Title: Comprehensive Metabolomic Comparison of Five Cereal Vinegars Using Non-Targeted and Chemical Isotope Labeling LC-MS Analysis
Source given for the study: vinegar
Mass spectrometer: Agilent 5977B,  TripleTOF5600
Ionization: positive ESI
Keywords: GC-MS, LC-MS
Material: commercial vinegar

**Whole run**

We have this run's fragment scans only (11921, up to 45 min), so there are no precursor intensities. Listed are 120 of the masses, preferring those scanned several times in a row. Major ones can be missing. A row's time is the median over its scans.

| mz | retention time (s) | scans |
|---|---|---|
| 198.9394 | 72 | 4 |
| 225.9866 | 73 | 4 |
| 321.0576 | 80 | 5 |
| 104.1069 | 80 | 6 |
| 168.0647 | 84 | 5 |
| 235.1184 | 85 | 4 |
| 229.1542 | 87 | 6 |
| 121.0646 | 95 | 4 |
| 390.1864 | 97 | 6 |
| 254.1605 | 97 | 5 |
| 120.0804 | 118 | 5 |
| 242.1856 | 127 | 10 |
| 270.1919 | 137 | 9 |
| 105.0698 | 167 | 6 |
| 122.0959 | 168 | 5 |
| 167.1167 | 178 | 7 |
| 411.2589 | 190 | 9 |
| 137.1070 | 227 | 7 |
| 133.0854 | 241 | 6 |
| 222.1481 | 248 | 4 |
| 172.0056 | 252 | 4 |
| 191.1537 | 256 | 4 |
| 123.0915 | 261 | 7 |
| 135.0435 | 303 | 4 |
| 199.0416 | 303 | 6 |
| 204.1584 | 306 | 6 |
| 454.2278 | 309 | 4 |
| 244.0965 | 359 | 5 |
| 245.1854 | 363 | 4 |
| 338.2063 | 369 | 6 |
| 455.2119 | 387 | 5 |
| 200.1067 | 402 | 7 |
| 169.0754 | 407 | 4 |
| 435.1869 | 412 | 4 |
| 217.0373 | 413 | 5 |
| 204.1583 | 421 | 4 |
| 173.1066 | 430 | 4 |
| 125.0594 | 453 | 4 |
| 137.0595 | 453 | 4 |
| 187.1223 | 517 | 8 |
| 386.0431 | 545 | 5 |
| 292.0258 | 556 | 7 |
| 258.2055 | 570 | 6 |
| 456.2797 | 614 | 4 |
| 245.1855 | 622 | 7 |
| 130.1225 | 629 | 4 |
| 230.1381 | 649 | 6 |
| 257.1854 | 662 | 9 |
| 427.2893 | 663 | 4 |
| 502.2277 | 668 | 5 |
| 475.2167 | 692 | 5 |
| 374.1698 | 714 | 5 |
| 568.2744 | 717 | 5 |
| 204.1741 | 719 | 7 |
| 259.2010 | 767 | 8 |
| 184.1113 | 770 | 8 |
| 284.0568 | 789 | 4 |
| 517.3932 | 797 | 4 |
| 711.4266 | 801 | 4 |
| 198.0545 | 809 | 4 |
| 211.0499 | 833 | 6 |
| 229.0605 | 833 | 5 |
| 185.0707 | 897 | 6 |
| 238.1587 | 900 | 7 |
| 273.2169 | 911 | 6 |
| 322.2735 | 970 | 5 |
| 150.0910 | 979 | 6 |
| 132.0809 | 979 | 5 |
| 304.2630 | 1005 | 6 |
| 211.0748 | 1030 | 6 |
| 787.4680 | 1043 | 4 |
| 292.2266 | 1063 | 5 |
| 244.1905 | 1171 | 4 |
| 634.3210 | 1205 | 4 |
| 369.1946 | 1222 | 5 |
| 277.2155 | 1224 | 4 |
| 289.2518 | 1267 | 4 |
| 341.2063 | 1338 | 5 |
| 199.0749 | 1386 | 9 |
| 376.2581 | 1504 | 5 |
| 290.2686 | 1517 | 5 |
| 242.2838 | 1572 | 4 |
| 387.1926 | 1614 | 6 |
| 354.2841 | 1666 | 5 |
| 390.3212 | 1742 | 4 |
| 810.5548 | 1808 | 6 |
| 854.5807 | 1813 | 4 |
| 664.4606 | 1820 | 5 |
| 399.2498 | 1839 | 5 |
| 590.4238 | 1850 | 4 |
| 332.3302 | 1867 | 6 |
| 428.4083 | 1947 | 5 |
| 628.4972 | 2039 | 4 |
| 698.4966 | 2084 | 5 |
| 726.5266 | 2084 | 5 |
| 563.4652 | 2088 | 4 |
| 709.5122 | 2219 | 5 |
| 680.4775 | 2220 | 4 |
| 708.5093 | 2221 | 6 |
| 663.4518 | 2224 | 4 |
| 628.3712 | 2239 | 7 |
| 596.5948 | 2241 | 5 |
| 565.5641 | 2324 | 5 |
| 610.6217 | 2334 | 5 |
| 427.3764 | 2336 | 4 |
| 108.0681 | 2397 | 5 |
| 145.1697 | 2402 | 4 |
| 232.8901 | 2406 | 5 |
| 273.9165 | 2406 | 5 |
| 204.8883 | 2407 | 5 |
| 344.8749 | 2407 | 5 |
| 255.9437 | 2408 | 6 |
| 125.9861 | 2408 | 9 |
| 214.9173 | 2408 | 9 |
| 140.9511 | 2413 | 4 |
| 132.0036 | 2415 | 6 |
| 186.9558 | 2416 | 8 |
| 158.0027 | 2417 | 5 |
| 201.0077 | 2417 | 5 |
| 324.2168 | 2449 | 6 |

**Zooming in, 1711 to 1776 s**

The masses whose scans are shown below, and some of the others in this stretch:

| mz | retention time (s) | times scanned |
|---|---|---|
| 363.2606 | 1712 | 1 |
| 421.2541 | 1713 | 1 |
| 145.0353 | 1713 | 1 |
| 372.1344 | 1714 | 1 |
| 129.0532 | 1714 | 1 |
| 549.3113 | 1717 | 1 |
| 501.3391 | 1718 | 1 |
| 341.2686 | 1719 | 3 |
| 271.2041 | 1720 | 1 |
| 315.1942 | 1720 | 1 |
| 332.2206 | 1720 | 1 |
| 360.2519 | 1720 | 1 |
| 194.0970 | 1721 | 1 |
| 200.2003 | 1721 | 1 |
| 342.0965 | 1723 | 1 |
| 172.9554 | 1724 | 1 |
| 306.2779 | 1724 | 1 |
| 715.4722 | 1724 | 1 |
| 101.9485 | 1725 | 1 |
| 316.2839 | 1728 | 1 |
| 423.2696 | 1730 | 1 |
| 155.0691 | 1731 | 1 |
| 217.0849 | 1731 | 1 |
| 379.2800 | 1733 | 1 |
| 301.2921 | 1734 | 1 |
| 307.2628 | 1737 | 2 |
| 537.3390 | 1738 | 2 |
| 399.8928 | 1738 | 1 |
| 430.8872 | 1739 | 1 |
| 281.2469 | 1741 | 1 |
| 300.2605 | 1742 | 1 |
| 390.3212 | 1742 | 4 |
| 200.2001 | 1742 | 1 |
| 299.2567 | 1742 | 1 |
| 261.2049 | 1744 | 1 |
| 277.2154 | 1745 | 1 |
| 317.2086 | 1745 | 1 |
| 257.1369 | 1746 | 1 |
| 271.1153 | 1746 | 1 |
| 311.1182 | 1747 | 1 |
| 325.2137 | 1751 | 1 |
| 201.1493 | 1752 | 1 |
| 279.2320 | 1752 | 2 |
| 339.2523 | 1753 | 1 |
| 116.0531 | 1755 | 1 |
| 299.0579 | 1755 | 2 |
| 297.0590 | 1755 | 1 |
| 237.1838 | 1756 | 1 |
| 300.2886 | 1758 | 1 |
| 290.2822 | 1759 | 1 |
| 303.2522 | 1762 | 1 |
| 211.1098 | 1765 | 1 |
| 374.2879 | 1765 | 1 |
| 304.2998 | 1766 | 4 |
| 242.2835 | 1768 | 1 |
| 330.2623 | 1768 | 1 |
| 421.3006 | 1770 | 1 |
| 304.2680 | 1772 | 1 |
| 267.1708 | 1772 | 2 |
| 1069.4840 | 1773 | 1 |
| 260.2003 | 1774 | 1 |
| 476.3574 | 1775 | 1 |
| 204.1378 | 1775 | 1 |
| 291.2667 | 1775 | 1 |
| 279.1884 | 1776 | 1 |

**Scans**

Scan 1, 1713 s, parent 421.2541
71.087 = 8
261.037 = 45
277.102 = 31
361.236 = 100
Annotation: Best ion formula, uncertain: C22H38NaO6+.
Peaks:
71.087: C5H11+
361.236: C20H34NaO4+

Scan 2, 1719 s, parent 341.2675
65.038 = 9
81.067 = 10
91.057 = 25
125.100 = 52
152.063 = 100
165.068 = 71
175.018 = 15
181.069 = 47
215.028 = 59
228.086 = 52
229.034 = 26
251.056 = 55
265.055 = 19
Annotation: Best ion formula, uncertain: C20H37O4+. This ion alone may not settle the call. Some main peaks are unassigned, so the spectrum may be mixed.

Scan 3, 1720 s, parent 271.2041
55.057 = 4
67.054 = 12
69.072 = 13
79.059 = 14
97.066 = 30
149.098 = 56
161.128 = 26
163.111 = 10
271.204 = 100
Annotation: Best ion formula, uncertain: C19H27O+.

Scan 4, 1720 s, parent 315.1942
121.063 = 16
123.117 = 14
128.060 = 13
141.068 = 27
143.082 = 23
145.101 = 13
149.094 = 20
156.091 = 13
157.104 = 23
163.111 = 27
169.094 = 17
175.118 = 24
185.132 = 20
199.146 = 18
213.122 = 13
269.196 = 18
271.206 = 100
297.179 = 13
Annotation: Ion C20H27O3+, likely [M+H]+ of C20H26O3; structure open.

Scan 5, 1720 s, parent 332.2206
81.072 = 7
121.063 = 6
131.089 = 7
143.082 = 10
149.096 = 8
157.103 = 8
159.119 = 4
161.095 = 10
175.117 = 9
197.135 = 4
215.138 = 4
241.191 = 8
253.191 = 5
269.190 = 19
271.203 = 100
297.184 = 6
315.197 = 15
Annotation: Best ion formula, uncertain: C20H30NO3+. This ion alone may not settle the call.

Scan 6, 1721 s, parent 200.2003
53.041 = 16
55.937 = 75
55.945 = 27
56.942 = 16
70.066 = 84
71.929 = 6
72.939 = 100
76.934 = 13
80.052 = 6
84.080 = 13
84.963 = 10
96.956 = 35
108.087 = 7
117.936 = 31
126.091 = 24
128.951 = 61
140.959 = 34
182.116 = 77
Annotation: Ion C12H26NO+, likely [M+H]+ of C12H25NO; structure open. Some main peaks are unassigned, so the spectrum may be mixed.

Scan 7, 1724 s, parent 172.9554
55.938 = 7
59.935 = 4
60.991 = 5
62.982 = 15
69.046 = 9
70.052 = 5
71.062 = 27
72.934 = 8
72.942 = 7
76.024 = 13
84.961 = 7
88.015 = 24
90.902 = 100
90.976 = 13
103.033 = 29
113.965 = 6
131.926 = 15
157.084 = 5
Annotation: Likely inorganic or metal-containing ion.

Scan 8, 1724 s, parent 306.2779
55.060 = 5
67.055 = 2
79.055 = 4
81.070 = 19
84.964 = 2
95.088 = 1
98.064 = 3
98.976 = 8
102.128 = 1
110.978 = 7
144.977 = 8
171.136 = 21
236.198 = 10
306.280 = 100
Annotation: Best ion formula, uncertain: C20H36NO+.

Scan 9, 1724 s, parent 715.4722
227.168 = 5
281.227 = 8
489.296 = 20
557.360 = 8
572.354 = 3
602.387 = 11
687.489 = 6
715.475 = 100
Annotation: Tentatively Thermoactinoamide A, CCC(C)C1NC(=O)C(CC(C)C)NC(=O)C(CC(C)C)NC(=O)C(CC(C)C)NC(=O)C(C(C)C)NC(=O)C(Cc2ccc(O)cc2)NC1=O or a related isomer (C38H62N6O7, [M+H]+).
Peaks:
227.168: C16H21N+•
281.227: C21H29+
489.296: C27H41N2O6+
602.387: C36H50N4O4+•
715.475: C38H63N6O7+ precursor

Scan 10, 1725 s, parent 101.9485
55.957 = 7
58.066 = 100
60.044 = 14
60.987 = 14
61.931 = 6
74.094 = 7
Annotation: No confident formula. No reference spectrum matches.

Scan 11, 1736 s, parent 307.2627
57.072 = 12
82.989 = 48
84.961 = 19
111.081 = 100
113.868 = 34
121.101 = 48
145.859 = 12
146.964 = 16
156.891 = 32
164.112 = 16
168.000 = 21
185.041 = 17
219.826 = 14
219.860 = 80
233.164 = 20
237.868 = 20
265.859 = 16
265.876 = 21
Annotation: Best ion formula, uncertain: C20H35O2+. Some main peaks are unassigned, so the spectrum may be mixed.

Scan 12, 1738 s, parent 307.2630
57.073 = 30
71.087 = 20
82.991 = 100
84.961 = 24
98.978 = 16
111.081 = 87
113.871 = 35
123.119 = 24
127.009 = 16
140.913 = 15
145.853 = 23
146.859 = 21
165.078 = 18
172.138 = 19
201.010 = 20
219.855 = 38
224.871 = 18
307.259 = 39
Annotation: Best ion formula, uncertain: C20H35O2+. Some main peaks are unassigned, so the spectrum may be mixed.

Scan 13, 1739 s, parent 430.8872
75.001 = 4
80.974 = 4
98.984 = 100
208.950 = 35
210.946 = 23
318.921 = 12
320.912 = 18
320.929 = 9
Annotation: Likely inorganic or metal-containing ion.

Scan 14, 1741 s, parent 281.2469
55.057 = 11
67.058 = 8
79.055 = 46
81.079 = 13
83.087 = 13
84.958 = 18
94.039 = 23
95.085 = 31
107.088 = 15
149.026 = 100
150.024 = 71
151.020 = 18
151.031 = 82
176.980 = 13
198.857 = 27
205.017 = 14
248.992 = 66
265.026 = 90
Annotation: Best ion formula, uncertain: C18H33O2+. The call may need more than this one scan. Some main peaks are unassigned, so the spectrum may be mixed.

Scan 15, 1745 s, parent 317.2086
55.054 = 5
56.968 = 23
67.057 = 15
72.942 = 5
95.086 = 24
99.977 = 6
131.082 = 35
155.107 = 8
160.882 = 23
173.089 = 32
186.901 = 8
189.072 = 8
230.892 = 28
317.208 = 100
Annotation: Low-mass fragments fit 95.086 C7H11+, 55.054 C4H7+. No confident formula. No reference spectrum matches.

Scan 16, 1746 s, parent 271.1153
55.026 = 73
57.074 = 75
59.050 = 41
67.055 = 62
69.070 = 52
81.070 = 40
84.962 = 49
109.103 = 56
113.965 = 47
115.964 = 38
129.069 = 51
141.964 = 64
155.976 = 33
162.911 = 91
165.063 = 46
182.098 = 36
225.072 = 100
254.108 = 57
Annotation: Low-mass fragments fit 81.070 C6H9+, 69.070 C5H9+, 67.055 C5H7+, 59.050 C3H7O+. No confident formula. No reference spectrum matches.

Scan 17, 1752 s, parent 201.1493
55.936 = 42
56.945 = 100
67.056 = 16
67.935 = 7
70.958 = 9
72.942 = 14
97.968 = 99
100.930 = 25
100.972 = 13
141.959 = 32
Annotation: Likely inorganic or metal-containing ion.

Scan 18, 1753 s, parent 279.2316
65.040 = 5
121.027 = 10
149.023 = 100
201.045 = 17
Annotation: Best ion formula, uncertain: C18H31O2+. The call may need more than this one scan. Some main peaks are unassigned, so the spectrum may be mixed.

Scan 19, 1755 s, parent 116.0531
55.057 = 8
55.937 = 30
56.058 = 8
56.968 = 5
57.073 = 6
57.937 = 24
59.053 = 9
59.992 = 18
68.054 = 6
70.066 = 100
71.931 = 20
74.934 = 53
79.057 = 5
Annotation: Best ion formula, uncertain: C5H10NS+. The call may need more than this one scan. Some main peaks are unassigned, so the spectrum may be mixed.

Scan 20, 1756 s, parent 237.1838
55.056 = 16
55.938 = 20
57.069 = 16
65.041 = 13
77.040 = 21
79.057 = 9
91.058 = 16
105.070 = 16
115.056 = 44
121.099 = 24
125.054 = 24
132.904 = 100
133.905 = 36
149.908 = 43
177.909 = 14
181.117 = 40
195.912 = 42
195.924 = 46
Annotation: Ion C15H25O2+, likely [M+H]+ of C15H24O2; structure open. Some main peaks are unassigned, so the spectrum may be mixed.

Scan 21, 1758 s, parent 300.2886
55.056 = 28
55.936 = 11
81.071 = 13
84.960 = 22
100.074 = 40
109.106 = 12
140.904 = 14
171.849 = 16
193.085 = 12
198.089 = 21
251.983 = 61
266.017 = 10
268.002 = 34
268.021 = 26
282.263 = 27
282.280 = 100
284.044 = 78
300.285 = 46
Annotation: Ion C18H38NO2+, likely [M+H]+ of C18H37NO2; structure open. Some main peaks are unassigned, so the spectrum may be mixed.

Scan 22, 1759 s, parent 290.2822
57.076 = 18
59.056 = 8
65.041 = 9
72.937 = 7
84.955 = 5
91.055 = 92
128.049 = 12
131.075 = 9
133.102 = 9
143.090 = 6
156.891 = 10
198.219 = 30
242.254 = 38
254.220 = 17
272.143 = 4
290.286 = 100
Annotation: Best ion formula, uncertain: C20H36N+.

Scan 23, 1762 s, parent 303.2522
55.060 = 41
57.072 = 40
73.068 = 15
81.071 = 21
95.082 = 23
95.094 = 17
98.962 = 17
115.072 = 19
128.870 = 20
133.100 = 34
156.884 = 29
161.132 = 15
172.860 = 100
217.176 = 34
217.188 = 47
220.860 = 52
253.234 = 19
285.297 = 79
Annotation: Best ion formula, uncertain: C17H35O4+.

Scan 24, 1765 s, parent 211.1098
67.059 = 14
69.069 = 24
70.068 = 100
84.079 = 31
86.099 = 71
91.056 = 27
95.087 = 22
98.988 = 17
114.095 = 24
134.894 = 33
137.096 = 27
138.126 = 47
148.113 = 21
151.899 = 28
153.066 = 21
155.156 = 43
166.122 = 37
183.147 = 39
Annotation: Low-mass fragments fit 148.113 C10H14N+, 95.087 C7H11+, 69.069 C5H9+. No confident formula. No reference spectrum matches.

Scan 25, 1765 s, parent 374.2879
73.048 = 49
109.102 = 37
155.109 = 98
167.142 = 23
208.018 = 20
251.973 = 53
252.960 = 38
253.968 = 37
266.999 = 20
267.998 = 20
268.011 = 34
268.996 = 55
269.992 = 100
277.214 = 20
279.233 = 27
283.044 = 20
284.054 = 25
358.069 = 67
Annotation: Low-mass fragments fit 109.102 C8H13+. No confident formula. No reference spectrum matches.

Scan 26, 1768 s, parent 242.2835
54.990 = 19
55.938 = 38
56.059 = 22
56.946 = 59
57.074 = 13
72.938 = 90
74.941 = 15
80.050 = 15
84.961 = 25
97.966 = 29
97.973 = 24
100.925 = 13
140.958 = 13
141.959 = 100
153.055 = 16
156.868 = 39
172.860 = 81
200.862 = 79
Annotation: Best ion formula, uncertain: C16H36N+. Some main peaks are unassigned, so the spectrum may be mixed.

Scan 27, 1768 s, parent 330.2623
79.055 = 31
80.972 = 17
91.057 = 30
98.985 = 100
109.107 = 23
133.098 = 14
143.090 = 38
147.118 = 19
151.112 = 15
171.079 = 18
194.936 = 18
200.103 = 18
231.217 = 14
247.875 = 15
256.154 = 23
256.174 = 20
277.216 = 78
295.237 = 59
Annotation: Best ion formula, uncertain: C18H36NO4+.

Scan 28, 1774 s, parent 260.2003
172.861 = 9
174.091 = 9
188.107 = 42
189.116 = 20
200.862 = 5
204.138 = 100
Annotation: The ion is C17H26NO+.
Peaks:
174.091: C11H12NO+
188.107: C12H14NO+
189.116: C12H15NO+•
204.138: C13H18NO+

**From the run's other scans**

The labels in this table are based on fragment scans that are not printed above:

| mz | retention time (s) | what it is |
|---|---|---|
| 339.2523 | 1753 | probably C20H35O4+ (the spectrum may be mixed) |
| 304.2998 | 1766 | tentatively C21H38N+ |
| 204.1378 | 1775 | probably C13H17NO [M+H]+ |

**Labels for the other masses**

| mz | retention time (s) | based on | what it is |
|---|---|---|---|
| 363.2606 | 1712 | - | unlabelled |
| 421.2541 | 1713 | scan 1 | tentatively C22H38NaO6+ |
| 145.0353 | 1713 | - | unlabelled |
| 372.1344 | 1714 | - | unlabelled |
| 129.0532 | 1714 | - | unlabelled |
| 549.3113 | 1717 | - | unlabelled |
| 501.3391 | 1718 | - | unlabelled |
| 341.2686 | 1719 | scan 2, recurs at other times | tentatively C20H37O4+ (the spectrum may be mixed) (perhaps background, or a peak's tail) |
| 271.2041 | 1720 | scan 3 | tentatively C19H27O+ |
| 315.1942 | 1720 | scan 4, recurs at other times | probably C20H26O3 [M+H]+ (perhaps background, or a peak's tail) |
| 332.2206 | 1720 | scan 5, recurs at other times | tentatively C20H30NO3+ (perhaps background, or a peak's tail) |
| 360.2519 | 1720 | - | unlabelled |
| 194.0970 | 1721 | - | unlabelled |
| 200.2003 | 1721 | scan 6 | probably C12H25NO [M+H]+ (the spectrum may be mixed) |
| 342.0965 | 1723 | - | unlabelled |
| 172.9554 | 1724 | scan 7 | probably an inorganic or metal-containing ion |
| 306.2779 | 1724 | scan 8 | tentatively C20H36NO+ |
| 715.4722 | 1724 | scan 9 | tentatively Thermoactinoamide A or an isomer, C38H62N6O7 [M+H]+ |
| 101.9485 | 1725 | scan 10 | unlabelled |
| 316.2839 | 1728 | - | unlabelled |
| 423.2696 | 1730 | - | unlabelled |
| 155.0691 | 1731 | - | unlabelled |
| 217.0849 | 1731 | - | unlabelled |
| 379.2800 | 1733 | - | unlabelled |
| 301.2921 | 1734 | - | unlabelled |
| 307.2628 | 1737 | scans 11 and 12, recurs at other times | tentatively C20H35O2+ (the spectrum may be mixed) (perhaps background, or a peak's tail) |
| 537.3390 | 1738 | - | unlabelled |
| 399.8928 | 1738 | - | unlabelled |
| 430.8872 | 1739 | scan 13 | probably an inorganic or metal-containing ion |
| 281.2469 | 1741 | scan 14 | tentatively C18H33O2+ (the spectrum may be mixed) |
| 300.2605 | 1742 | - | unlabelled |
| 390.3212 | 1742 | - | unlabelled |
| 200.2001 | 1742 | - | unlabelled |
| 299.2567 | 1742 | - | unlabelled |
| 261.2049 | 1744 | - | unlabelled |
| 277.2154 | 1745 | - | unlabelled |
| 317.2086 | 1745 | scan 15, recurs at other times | unlabelled (perhaps background, or a peak's tail) |
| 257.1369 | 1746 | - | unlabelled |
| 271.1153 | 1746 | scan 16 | unlabelled |
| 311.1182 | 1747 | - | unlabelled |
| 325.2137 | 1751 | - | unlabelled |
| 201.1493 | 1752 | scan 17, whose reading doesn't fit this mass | unlabelled |
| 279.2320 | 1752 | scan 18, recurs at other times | tentatively C18H31O2+ (the spectrum may be mixed) (perhaps background, or a peak's tail) |
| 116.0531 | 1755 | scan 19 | tentatively C5H10NS+ (the spectrum may be mixed) |
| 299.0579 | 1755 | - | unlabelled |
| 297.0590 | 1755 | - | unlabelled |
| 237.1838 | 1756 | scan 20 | probably C15H24O2 [M+H]+ (the spectrum may be mixed) |
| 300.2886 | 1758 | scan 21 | probably C18H37NO2 [M+H]+ (the spectrum may be mixed) |
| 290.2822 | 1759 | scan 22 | tentatively C20H36N+ |
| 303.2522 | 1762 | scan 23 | tentatively C17H35O4+ |
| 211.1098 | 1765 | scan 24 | unlabelled |
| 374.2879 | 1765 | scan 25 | unlabelled |
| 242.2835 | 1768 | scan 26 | tentatively C16H36N+ (the spectrum may be mixed) |
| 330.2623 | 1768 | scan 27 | tentatively C18H36NO4+ |
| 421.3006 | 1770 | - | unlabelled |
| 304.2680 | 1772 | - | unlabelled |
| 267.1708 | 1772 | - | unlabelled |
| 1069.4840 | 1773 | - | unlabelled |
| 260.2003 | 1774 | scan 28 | C17H26NO+ |
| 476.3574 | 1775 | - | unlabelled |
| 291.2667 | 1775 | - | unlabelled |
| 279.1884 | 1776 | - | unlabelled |